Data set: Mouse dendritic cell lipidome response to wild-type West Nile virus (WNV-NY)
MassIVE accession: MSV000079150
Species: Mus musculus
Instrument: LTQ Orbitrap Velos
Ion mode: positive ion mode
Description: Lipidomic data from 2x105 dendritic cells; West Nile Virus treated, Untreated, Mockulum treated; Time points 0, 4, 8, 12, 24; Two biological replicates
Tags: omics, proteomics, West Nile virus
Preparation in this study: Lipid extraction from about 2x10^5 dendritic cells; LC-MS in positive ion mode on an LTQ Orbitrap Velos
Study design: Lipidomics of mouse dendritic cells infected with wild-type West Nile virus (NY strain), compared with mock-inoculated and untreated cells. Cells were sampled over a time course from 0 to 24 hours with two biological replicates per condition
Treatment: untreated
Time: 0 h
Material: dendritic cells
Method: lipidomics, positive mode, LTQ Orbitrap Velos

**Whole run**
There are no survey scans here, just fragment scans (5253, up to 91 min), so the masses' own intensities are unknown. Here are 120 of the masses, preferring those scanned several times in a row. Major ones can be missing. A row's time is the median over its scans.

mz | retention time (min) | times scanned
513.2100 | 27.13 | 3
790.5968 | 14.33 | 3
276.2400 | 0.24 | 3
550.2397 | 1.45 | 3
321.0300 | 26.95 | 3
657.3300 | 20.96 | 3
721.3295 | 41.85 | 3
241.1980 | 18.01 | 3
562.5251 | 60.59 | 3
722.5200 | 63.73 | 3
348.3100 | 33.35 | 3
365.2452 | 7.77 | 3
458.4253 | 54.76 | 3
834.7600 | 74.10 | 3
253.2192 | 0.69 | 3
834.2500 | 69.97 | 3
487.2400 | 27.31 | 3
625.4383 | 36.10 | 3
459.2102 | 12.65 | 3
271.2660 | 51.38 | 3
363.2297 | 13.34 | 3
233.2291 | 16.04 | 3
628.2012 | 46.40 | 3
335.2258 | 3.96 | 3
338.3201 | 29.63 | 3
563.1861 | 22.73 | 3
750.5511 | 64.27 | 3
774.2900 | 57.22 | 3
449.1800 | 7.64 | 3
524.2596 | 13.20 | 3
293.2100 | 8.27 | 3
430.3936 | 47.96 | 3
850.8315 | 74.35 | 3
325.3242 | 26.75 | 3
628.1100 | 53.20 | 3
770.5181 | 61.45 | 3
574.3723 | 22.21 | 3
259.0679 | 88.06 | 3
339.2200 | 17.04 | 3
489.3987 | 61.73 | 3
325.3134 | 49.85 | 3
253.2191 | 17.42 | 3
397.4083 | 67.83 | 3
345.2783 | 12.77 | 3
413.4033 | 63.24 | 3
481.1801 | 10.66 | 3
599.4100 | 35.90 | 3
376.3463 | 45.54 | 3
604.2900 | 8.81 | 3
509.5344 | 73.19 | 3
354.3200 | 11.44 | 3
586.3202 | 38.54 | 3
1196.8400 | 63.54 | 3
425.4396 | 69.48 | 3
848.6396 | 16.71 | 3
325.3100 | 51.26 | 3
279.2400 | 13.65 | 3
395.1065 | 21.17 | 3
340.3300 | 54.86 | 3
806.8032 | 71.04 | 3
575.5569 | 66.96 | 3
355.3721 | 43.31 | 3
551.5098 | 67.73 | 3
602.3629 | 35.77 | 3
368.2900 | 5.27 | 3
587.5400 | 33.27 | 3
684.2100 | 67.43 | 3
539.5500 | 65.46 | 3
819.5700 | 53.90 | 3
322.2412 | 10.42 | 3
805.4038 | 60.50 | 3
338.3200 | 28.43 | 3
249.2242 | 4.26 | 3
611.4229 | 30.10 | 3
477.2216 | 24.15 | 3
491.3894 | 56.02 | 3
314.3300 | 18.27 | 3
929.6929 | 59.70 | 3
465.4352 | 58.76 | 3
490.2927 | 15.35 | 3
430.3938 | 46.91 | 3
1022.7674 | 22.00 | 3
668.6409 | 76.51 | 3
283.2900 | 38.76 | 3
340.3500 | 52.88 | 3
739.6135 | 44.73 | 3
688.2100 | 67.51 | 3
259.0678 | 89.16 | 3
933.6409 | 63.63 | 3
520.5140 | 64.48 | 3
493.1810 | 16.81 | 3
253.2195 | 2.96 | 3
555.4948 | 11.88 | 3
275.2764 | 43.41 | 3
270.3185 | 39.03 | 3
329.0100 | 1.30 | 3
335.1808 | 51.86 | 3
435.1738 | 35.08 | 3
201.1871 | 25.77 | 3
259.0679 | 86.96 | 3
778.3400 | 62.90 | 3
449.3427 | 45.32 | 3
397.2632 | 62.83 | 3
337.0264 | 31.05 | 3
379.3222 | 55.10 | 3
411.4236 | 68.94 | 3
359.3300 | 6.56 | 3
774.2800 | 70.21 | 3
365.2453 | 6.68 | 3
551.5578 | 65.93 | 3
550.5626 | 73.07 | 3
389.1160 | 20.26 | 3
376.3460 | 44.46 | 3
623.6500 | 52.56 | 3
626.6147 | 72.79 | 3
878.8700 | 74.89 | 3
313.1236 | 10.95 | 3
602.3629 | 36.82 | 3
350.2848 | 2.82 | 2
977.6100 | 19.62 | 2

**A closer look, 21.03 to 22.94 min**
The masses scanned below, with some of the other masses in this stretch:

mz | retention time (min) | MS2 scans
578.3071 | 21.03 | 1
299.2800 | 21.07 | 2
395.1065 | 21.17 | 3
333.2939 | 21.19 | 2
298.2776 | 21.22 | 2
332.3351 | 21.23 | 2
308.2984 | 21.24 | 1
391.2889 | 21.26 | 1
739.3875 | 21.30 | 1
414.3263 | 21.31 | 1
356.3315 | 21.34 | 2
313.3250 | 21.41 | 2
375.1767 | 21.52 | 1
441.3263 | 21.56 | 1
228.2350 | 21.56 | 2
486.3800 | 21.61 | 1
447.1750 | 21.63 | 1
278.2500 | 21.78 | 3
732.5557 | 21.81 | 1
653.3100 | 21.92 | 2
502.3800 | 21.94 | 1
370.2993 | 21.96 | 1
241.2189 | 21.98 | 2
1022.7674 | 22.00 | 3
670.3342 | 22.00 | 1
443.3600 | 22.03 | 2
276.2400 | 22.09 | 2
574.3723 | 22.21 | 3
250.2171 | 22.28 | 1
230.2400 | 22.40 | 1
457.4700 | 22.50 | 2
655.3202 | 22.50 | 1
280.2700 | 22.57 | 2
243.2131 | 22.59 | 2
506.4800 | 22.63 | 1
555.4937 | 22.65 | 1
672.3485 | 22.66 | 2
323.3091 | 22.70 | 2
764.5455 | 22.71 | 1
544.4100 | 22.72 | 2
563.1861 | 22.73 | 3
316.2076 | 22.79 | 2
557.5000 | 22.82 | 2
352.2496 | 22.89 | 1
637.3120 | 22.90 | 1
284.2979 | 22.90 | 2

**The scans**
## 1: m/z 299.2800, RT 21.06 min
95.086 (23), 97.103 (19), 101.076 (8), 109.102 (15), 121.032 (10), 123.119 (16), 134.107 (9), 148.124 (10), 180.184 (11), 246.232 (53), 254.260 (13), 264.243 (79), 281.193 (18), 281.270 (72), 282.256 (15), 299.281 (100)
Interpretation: Mass differences fit H2O to 281.270, H2O + NH3 to 264.243, CH3NO to 254.260. Low-mass fragments fit 97.103 C7H13+. No formula scored well. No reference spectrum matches.

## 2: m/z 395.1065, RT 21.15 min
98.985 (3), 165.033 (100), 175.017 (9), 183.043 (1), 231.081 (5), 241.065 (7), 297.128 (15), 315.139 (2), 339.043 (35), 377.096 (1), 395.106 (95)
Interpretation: Mass differences fit C4H8 to 339.043, H3PO4 to 297.128. Candidate ion formulas, none certain: C22H20O5P+ 0.19. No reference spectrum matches.

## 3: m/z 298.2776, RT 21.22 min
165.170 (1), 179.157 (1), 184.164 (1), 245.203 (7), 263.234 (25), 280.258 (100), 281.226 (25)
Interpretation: Best ion formula, uncertain: C18H36NO2+. This scan alone may not settle the call. Some main peaks are unassigned, so the spectrum may be mixed.

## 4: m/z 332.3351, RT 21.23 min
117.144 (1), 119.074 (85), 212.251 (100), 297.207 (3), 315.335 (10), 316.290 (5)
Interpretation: Best ion formula, uncertain: C23H42N+.

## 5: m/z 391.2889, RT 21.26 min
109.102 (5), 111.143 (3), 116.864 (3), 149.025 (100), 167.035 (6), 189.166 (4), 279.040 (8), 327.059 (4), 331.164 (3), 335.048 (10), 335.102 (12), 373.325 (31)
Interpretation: C24H39O4+; most likely C24H38O4 as [M+H]+. No structure assigned. Likely class: Benzene and substituted derivatives.
Peak formulas, by exact mass: 167.035: C8H7O4+; 149.025: C8H5O3+; 109.102: C8H13+
Structure candidates for C24H38O4 [M+H]+, most likely first: 2-(8-butyldodecoxycarbonyl)benzoic acid, CCCCC(CCCC)CCCCCCCOC(=O)c1ccccc1C(=O)O 0.06; Dioctyl Phthalate, CCCCCCCCOC(=O)c1ccccc1C(=O)OCCCCCCCC 0.06; 2-hexadecoxycarbonylbenzoic acid, CCCCCCCCCCCCCCCCOC(=O)c1ccccc1C(=O)O 0.03; other 0.85

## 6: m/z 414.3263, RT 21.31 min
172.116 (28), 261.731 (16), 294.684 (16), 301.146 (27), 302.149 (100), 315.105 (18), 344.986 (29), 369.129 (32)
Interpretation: Best ion formula, uncertain: C23H44NO5+. This scan alone may not settle the call.

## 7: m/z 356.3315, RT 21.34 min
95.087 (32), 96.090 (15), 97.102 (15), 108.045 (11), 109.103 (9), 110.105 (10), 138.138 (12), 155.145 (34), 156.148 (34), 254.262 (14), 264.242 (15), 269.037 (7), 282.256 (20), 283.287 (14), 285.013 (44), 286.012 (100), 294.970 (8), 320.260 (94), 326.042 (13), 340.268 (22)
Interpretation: Low-mass fragments fit 109.103 C8H13+, 97.102 C7H13+, 95.087 C7H11+. No formula scored well. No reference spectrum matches.

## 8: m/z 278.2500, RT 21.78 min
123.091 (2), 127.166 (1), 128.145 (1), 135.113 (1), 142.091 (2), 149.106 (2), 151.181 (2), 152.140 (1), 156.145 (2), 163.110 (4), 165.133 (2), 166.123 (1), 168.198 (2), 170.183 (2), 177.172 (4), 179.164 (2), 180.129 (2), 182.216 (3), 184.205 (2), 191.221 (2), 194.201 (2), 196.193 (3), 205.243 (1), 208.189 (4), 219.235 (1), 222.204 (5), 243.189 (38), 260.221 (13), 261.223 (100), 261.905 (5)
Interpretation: Best ion formula, uncertain: C18H32NO+.
Peak formulas, by exact mass: 261.223: C18H29O+ (loss of NH3)

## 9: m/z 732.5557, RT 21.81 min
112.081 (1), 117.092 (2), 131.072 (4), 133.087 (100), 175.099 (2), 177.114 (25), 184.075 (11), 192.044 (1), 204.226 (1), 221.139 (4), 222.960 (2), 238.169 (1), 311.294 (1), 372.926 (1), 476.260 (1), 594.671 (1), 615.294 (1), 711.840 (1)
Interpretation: [M+NH4]+ of C36H74O13; a weak lead is CCCCCCCCCCCCOCCOCCOCCOCCOCCOCCOCCOCCOCCOCCOCCOCCO or something close to it. Likely class: Organooxygen compounds.
Peak formulas, by exact mass: 177.114: C8H17O4+; 133.087: C6H13O3+; 131.072: C6H11O3+

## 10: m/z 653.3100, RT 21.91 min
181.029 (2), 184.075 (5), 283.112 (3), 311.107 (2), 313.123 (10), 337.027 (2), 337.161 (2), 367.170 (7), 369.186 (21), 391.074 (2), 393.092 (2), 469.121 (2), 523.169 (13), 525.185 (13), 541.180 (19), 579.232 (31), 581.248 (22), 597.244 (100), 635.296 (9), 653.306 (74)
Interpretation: Candidate ion formulas, none certain: C40H46O6P+ 0.11. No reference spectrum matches.

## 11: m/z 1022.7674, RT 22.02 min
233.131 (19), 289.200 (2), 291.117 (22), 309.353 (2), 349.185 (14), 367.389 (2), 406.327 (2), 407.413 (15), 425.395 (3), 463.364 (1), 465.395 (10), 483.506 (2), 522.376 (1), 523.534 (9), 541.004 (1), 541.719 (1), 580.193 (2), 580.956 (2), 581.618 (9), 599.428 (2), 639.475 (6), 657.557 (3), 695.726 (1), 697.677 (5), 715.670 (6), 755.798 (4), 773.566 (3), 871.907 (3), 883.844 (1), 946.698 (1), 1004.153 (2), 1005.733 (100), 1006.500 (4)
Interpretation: Tentatively CC(O)COC(C)COC(C)COC(C)COC(C)COC(C)COC(C)COC(C)COC(C)COC(C)COC(C)COC(C)COC(C)COC(C)COC(C)COC(C)COC(C)CO (C51H104O18, [M+NH4]+). This scan alone may not settle the call.
Peak formulas, by exact mass: 1005.733: C51H105O18+ (loss of NH3); 465.395: C29H53O4+; 349.185: C23H25O3+; 291.117: C23H15+
Structure candidates for C51H104O18 [M+NH4]+, most likely first: CC(O)COC(C)COC(C)COC(C)COC(C)COC(C)COC(C)COC(C)COC(C)COC(C)COC(C)COC(C)COC(C)COC(C)COC(C)COC(C)COC(C)CO 0.55; other 0.45

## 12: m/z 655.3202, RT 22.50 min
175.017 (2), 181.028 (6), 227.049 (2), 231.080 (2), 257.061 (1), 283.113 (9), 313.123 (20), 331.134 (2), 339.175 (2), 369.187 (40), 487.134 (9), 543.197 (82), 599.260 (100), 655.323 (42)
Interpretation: Mass differences fit C4H8 to 599.260. Candidate ion formulas, none certain: C40H44N2NaO5+ 0.33. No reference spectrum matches.

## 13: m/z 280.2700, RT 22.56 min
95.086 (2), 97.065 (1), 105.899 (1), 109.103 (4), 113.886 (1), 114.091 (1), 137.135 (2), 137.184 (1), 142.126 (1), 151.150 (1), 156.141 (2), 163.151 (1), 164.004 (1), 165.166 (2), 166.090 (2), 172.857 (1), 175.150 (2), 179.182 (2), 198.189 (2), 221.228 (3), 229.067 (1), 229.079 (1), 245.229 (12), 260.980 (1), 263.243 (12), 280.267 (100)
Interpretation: Mass differences fit NH3 to 263.243. No formula scored well. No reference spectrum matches.

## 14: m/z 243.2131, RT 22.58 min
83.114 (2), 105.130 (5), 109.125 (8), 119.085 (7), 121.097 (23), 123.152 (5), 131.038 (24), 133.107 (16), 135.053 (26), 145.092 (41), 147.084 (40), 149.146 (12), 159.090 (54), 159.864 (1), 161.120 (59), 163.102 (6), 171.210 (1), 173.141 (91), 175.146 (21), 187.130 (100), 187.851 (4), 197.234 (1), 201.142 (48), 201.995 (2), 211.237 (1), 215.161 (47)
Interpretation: Composition C18H27+; not identified further. Another ion of the same compound would help confirm this. Some main peaks are unassigned, so the spectrum may be mixed.

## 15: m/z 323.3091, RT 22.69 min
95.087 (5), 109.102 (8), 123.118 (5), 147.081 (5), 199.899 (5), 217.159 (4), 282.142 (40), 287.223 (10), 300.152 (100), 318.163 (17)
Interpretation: Low-mass fragments fit 123.118 C9H15+, 109.102 C8H13+, 95.087 C7H11+. No formula scored well. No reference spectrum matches.

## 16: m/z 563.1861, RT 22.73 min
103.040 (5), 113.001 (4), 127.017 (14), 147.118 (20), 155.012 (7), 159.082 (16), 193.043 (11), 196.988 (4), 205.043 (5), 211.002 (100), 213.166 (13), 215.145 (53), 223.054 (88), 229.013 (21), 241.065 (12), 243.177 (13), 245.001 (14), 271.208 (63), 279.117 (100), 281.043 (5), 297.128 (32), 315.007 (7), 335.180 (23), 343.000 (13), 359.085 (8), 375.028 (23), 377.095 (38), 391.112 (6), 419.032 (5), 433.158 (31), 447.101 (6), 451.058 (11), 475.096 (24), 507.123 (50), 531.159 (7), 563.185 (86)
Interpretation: Mass differences fit C4H8 to 507.123. Low-mass fragments fit 147.118 C11H15+. Candidate ion formulas, none certain: C24H37O11P2+ 0.18. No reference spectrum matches.

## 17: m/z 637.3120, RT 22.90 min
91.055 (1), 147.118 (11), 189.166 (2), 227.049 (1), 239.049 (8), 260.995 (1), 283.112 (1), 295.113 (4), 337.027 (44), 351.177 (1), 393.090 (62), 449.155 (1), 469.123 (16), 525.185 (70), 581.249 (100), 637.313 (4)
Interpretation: Best ion formula, uncertain: C33H51O8P2+.
Peak formulas, by exact mass: 637.313: precursor; 581.249: C29H43O8P2+ (loss of C4H8); 525.185: C25H35O8P2+ (loss of C8H16); 469.123: C21H27O8P2+ (loss of C12H24); 393.090: C15H23O8P2+; 239.049: C11H12O4P+; 147.118: C11H15+
Structure candidates for C33H50O8P2 [M+H]+, most likely first: CC(C)(C)c1ccc(OP2(=O)OCC3(CO2)COP(=O)(Oc2ccc(C(C)(C)C)cc2C(C)(C)C)OC3)c(C(C)(C)C)c1 0.28; other 0.72

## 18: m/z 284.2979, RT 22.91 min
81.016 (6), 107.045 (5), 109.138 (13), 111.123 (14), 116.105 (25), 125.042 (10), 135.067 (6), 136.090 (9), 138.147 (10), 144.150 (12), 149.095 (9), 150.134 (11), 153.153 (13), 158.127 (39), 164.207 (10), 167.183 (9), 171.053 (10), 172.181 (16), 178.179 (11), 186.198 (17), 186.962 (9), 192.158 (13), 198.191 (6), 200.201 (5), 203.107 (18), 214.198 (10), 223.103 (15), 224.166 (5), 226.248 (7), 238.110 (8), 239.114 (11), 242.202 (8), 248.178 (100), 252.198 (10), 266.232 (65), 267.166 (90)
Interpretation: Best ion formula, uncertain: C18H38NO+. This scan alone may not settle the call. Some main peaks are unassigned, so the spectrum may be mixed.

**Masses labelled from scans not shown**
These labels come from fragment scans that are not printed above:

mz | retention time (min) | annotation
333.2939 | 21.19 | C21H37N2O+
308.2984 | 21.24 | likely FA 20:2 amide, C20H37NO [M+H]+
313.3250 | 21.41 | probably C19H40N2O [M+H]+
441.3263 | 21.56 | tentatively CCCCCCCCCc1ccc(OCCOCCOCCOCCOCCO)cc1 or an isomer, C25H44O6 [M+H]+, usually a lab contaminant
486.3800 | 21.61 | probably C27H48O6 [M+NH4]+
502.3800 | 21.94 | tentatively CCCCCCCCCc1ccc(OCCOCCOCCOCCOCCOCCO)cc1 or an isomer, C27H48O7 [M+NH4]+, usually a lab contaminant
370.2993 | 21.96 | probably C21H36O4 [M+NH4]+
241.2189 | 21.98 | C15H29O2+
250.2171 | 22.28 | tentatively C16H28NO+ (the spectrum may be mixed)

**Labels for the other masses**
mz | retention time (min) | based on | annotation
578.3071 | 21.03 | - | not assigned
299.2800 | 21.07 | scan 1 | not assigned
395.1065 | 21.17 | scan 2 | not assigned
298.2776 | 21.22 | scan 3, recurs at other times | tentatively C18H36NO2+ (the spectrum may be mixed) (perhaps background, or a peak's tail)
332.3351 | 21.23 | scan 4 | tentatively C23H42N+
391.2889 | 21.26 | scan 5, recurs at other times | probably C24H38O4 [M+H]+ (perhaps background, or a peak's tail)
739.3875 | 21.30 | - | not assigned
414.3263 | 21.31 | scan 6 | tentatively C23H44NO5+
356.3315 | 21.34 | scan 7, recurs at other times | not assigned (perhaps background, or a peak's tail)
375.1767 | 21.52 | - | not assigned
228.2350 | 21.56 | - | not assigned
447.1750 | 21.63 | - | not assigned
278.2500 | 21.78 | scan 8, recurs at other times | tentatively C18H32NO+ (perhaps background, or a peak's tail)
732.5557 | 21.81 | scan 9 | tentatively CCCCCCCCCCCCOCCOCCOCCOCCOCCOCCOCCOCCOCCOCCOCCOCCO or an isomer, C36H74O13 [M+NH4]+, usually a lab contaminant
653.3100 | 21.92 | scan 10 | not assigned
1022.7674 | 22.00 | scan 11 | tentatively CC(O)COC(C)COC(C)COC(C)COC(C)COC(C)COC(C)COC(C)COC(C)COC(C)COC(C)COC(C)COC(C)COC(C)COC(C)COC(C)COC(C)CO, C51H104O18 [M+NH4]+, usually a lab contaminant
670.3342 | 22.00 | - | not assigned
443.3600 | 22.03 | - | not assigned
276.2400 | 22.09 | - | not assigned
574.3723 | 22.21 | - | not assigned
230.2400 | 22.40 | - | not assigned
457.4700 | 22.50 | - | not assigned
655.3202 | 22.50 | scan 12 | not assigned
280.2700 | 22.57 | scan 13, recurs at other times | not assigned (perhaps background, or a peak's tail)
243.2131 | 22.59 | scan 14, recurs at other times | probably C18H27+ (the spectrum may be mixed) (perhaps background, or a peak's tail)
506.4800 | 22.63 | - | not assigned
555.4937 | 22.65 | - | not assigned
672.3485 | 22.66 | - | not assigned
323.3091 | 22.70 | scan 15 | not assigned
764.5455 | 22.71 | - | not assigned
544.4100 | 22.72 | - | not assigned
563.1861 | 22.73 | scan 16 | not assigned
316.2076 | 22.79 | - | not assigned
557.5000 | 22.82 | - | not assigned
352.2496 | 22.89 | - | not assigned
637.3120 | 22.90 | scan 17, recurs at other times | tentatively C33H51O8P2+ (perhaps background, or a peak's tail)
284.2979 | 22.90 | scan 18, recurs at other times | tentatively C18H38NO+ (the spectrum may be mixed) (perhaps background, or a peak's tail)